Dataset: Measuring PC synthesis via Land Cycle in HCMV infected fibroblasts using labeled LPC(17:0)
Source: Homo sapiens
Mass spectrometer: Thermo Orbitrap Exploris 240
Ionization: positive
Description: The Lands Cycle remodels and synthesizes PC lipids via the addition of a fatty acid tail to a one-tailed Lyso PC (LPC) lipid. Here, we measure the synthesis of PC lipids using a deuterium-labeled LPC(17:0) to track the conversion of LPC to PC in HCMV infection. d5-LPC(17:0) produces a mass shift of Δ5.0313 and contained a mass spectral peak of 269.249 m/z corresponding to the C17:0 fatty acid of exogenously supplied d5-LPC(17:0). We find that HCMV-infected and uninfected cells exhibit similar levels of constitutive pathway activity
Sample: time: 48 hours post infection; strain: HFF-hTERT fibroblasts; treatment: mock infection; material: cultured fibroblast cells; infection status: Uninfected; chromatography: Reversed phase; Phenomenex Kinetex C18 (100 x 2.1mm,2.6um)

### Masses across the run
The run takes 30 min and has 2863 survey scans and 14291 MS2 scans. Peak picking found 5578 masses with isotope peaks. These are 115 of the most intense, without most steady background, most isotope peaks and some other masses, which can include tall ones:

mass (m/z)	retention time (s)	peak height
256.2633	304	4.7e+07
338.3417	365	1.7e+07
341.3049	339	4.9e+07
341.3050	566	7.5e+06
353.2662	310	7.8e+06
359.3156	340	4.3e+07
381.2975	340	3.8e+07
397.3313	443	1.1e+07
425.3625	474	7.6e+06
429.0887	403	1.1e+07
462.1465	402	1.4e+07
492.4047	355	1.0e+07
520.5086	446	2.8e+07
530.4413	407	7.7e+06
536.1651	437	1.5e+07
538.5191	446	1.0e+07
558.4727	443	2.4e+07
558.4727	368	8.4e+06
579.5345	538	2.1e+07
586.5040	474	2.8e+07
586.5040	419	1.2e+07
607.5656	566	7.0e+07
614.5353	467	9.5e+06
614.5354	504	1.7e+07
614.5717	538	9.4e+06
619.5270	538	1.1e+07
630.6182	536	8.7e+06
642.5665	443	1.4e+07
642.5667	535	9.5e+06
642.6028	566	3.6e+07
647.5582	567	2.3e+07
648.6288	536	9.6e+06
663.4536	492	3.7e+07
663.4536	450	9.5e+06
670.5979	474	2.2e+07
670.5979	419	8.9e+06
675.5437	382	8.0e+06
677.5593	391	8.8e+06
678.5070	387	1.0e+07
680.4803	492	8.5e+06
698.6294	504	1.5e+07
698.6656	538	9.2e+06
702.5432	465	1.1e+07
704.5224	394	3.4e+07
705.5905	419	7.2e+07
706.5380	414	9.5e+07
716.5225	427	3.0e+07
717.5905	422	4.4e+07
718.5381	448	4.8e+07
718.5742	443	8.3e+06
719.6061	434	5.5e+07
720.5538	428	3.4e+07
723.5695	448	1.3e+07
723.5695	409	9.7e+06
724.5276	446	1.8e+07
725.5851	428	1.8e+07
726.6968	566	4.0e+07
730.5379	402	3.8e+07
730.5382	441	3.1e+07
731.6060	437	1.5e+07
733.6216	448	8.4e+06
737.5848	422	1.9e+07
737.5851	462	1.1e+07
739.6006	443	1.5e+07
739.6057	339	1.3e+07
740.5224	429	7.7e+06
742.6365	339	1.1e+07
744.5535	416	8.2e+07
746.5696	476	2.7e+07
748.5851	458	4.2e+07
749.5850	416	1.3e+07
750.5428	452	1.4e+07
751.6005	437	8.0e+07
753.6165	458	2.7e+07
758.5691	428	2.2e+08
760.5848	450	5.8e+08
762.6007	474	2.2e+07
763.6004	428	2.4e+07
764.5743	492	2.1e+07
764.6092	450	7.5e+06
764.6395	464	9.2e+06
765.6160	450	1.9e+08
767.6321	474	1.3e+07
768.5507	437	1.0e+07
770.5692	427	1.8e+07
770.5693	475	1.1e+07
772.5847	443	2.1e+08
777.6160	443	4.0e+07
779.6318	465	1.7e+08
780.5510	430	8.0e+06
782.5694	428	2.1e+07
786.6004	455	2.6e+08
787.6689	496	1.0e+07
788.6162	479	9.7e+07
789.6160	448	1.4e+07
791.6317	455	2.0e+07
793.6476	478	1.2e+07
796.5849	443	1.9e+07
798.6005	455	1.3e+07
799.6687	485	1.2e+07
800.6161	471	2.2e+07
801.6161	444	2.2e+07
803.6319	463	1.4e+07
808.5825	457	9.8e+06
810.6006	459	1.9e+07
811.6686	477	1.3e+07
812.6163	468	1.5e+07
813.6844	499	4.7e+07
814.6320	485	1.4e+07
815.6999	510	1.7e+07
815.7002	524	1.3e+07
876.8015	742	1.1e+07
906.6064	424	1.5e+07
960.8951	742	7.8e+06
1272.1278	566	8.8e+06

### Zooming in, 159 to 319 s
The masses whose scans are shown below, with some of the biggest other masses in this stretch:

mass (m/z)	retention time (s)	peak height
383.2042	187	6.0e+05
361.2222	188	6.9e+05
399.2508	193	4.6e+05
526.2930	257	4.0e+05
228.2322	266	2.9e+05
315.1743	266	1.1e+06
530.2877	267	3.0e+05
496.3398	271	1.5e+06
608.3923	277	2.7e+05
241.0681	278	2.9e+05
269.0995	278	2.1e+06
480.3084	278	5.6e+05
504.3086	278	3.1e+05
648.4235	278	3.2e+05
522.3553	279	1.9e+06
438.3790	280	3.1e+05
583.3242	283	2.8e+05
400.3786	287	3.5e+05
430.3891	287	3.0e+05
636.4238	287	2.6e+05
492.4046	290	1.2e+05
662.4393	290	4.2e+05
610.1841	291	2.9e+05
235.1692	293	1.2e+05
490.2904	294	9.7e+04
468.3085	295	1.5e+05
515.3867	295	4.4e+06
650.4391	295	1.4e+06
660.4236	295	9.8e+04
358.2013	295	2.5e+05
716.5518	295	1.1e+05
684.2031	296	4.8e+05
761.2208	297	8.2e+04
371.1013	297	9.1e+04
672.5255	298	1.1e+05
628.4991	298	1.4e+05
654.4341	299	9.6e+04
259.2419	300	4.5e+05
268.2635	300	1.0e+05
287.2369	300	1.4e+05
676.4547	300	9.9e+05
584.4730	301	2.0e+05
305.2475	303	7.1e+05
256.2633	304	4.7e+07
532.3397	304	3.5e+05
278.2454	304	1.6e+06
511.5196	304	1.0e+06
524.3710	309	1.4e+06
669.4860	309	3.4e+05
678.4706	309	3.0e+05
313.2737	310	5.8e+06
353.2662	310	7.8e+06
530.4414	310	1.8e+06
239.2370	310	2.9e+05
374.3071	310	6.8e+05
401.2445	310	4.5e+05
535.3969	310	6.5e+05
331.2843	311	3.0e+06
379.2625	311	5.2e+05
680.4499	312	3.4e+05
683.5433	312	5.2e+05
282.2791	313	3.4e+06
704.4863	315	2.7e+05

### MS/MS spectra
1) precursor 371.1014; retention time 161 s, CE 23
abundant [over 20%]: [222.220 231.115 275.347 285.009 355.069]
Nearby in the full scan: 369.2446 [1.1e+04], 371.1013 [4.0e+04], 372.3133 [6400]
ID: Reads as siloxane background ion. This scan alone may not settle the call.

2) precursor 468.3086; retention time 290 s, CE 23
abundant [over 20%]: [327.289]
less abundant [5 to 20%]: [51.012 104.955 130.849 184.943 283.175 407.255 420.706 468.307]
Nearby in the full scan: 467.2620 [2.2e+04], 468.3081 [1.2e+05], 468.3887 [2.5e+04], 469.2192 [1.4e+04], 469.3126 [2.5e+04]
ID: lysophosphatidylethanolamine; LPE 17:0; C22H46NO7P; [M+H]+.
Annotated peaks:
  327.289 = C20H39O3+
  407.255 = C20H40O6P+ loss of C2H7NO
  468.307 = C22H47NO7P+ precursor

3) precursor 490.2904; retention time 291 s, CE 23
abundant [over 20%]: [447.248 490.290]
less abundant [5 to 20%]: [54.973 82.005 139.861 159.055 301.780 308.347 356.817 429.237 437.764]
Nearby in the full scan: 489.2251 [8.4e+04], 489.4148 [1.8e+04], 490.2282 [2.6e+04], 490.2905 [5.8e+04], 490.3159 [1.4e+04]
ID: Comes out with scan 2, and the two masses fit one molecule, C22H46NO7P, as [M+H]+ there and [M+Na]+ here. Tentatively the lipid LPE 17:0 (C22H46NO7P, [M+Na]+).
Annotated peaks:
  429.237 = C20H39NaO6P+ loss of C2H7NO
  447.248 = C20H41NaO7P+ loss of C2H5N
  490.290 = C22H46NNaO7P+ precursor

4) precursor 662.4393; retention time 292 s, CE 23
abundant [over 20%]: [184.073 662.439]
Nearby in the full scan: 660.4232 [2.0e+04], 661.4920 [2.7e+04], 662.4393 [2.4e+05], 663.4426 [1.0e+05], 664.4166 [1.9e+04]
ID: Likely formula C34H66NO10P ([M+H-H2O]+, ion C34H65NO9P+). This scan alone may not settle the call.
Annotated peaks:
  184.073 = C5H15NO4P+
  662.439 = C34H65NO9P+ precursor

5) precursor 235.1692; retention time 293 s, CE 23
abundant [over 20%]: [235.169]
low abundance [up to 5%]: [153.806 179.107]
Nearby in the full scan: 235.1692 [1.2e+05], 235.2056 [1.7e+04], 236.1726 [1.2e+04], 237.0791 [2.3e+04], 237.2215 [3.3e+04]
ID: Ion formula C15H23O2+; adduct and structure open. This scan alone may not settle the call.
Annotated peaks:
  179.107 = C11H15O2+ loss of C4H8
  235.169 = C15H23O2+ precursor

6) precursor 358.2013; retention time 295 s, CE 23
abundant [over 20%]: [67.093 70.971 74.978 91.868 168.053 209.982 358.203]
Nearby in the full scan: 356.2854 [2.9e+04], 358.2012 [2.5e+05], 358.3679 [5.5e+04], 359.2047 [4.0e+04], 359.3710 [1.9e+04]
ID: Tentative composition C21H28NO4+. This scan alone may not settle the call.

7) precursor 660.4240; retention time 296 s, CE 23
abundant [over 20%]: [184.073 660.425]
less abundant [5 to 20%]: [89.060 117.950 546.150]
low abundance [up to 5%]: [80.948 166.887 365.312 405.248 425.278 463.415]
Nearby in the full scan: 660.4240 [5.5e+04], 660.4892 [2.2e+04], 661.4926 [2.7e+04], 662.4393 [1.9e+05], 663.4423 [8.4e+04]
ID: Tentatively the lipid PS O-28:3 (C34H62NO9P, [M+H]+). This scan alone may not settle the call.
Annotated peaks:
  184.073 = C5H15NO4P+
  463.415 = C30H55O3+
  660.425 = C34H63NO9P+ precursor

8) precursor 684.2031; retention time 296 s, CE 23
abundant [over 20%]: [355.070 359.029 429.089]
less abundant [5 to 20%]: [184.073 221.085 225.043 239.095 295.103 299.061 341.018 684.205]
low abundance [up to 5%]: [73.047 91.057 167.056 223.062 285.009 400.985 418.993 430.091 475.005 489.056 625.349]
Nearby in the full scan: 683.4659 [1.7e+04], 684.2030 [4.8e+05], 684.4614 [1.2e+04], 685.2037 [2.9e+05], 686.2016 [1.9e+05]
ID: Reads as siloxane background ion.

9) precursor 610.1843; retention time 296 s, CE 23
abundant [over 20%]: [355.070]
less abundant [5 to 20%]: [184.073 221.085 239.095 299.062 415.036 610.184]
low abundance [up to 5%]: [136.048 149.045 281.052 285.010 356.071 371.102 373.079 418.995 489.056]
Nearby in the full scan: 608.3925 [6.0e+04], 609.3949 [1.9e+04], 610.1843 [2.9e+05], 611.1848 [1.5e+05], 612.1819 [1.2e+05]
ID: Reads as siloxane background ion.

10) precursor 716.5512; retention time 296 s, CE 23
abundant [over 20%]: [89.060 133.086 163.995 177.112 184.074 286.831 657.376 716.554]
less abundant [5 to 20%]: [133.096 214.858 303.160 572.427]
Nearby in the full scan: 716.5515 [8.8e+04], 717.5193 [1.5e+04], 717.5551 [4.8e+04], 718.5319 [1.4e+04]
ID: No annotation.

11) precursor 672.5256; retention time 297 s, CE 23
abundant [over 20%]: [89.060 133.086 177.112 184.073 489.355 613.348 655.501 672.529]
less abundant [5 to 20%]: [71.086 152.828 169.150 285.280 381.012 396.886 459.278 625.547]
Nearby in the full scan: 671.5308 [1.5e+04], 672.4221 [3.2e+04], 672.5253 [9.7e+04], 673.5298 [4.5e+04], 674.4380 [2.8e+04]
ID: No annotation.

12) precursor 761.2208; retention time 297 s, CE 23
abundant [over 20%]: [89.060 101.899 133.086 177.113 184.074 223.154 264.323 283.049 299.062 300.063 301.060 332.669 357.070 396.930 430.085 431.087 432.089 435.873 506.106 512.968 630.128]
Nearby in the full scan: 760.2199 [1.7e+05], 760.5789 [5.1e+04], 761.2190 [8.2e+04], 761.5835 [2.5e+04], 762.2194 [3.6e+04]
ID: Unknown.

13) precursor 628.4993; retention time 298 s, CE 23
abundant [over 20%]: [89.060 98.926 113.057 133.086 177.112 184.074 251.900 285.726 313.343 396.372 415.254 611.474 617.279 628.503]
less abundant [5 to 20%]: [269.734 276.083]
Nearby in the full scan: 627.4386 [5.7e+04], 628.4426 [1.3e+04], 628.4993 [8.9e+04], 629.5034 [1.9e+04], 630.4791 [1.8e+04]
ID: Not annotated.

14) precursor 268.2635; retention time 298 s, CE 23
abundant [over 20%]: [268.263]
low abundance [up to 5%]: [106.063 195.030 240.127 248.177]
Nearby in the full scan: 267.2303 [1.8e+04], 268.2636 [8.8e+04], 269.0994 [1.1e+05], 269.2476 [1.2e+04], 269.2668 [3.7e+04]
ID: Tentative composition C17H34NO+. This scan alone may not settle the call.

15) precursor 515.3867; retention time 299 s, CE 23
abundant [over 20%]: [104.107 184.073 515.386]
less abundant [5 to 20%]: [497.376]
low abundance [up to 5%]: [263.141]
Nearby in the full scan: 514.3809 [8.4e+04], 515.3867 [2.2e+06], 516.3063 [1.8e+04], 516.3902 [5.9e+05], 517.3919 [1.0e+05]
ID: Neutral losses: H2O to 497.376. Ranked ion formulas (unconfirmed): C28H55N2O4S+ 0.32.

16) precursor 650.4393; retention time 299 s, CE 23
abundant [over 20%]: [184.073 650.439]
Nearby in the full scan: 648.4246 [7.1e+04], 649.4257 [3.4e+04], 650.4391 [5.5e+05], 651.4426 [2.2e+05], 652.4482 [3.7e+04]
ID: Ion formula C33H65NO9P+; adduct and structure open. This scan alone may not settle the call.
Annotated peaks:
  184.073 = C5H15NO4P+
  650.439 = C33H65NO9P+ precursor

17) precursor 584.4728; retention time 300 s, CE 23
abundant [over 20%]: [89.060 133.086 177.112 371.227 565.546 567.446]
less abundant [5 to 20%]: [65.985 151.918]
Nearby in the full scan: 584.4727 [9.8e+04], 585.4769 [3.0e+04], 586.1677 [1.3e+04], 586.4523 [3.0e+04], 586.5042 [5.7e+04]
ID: [M+NH4]+ of C30H62O9; a weak lead is CCCCCCCCCCCCCCOCCOCCOCCOCCOCCOCCOCCOCCO or something close to it. Likely class: Organooxygen compounds.
Annotated peaks:
  89.060 = C4H9O2+
  133.086 = C6H13O3+
  177.112 = C8H17O4+
  371.227 = C16H35O9+
  567.446 = C30H63O9+ loss of NH3
Chance of each structure for C30H62O9 [M+NH4]+:
  0.35 CCCCCCCCCCCCCCOCCOCCOCCOCCOCCOCCOCCOCCO
  0.65 something else

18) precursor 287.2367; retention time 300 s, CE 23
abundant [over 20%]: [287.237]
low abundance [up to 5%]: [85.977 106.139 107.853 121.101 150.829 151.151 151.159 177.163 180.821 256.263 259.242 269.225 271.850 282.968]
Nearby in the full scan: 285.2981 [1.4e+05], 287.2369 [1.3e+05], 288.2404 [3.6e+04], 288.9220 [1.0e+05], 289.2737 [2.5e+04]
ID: Tentative composition C20H31O+.

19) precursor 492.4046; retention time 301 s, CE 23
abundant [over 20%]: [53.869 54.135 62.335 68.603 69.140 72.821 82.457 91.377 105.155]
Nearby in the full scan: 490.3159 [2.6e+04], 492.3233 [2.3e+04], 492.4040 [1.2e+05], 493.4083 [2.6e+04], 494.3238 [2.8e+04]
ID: Tentative composition C30H54NO4+. This scan alone may not settle the call. Much of the strong signal is not assigned to this ion.

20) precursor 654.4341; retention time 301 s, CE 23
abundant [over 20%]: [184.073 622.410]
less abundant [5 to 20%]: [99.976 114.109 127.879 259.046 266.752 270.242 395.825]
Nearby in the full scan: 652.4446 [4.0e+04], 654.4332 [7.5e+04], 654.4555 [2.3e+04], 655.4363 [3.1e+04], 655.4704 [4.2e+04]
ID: Tentative composition C32H65NO10P+. Another ion of the same compound would help confirm this.
Annotated peaks:
  184.073 = C5H15NO4P+

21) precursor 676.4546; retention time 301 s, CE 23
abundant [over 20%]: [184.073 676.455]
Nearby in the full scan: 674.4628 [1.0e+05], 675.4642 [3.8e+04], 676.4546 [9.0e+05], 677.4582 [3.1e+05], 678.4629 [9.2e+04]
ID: Ion formula C35H67NO9P+; adduct and structure open. Likely class: Glycerophospholipids. This scan alone may not settle the call.
Annotated peaks:
  184.073 = C5H15NO4P+
  676.455 = C35H67NO9P+ precursor

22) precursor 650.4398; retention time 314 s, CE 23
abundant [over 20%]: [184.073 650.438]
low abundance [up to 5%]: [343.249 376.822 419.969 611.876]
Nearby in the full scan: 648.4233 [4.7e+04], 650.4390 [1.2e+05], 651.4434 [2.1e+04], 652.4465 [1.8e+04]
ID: Likely the lipid PC 25:1;O (C33H64NO9P, [M+H]+).
Annotated peaks:
  184.073 = C5H15NO4P+
  650.438 = C33H65NO9P+ precursor

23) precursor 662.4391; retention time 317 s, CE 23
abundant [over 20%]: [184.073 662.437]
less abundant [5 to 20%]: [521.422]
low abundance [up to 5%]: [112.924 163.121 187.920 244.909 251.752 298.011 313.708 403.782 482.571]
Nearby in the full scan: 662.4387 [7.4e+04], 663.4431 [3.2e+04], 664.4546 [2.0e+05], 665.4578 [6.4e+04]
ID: Tentative composition C34H65NO9P+.
Annotated peaks:
  184.073 = C5H15NO4P+
  662.437 = C34H65NO9P+ precursor

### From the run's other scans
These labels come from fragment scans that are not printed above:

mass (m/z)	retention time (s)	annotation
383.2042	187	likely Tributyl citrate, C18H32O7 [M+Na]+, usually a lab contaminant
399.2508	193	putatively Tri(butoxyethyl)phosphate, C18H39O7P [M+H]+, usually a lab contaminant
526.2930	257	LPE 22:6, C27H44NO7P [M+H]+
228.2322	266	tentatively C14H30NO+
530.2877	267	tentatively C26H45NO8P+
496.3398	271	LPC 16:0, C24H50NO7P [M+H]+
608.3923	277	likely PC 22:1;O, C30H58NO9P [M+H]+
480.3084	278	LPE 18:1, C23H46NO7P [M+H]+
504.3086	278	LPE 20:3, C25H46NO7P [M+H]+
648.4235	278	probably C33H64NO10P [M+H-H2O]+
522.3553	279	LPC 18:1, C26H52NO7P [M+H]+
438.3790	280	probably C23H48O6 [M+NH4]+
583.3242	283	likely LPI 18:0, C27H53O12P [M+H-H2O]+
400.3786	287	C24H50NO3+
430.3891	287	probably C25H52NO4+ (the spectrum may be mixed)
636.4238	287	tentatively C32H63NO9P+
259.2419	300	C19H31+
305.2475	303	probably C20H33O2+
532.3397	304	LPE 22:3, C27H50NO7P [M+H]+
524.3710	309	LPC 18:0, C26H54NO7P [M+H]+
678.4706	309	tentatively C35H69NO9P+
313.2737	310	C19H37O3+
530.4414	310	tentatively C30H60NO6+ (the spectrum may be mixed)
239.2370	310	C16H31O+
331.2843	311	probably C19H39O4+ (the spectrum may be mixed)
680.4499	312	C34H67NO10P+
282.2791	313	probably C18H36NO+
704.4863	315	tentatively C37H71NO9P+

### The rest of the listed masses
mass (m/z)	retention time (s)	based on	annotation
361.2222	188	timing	probably [M+H]+ of the molecule that gives 383.2042 (likely Tributyl citrate), usually a lab contaminant
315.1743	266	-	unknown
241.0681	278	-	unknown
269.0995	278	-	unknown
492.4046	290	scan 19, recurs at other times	tentatively C30H54NO4+ (the spectrum may be mixed) (perhaps background, or a peak's tail)
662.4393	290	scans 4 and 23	probably C34H66NO10P [M+H-H2O]+
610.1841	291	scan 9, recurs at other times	probably a siloxane background ion (perhaps background, or a peak's tail)
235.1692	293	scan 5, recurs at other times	probably C15H23O2+ (perhaps background, or a peak's tail)
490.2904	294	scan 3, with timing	probably [M+Na]+ of the molecule that gives 468.3085 (LPE 17:0)
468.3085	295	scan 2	LPE 17:0, C22H46NO7P [M+H]+
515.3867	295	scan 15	unknown
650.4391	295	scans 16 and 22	likely PC 25:1;O, C33H64NO9P [M+H]+
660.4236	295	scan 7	tentatively PS O-28:3, C34H62NO9P [M+H]+
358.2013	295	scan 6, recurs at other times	tentatively C21H28NO4+ (perhaps background, or a peak's tail)
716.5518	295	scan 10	unknown
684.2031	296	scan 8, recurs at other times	probably a siloxane background ion (perhaps background, or a peak's tail)
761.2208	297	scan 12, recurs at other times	unknown (perhaps background, or a peak's tail)
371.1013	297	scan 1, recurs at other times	probably a siloxane background ion (perhaps background, or a peak's tail)
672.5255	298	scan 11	unknown
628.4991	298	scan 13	unknown
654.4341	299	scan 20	tentatively C32H65NO10P+
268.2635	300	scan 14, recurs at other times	tentatively C17H34NO+ (perhaps background, or a peak's tail)
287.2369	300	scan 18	tentatively C20H31O+
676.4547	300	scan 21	probably C35H67NO9P+
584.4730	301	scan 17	tentatively CCCCCCCCCCCCCCOCCOCCOCCOCCOCCOCCOCCOCCO or an isomer, C30H62O9 [M+NH4]+, usually a lab contaminant
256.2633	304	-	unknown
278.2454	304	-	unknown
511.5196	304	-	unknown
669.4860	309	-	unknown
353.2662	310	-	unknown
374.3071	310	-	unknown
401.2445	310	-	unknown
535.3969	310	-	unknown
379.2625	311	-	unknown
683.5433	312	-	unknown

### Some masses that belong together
- At 187 s, 2 masses probably come from one molecule, likely Tributyl citrate (C18H32O7), usually a lab contaminant: 383.2042 [M+Na]+ and 361.2222 [M+H]+.
- At 295 s, 2 masses probably come from one molecule, LPE 17:0 (C22H46NO7P): 468.3085 [M+H]+ and 490.2904 [M+Na]+.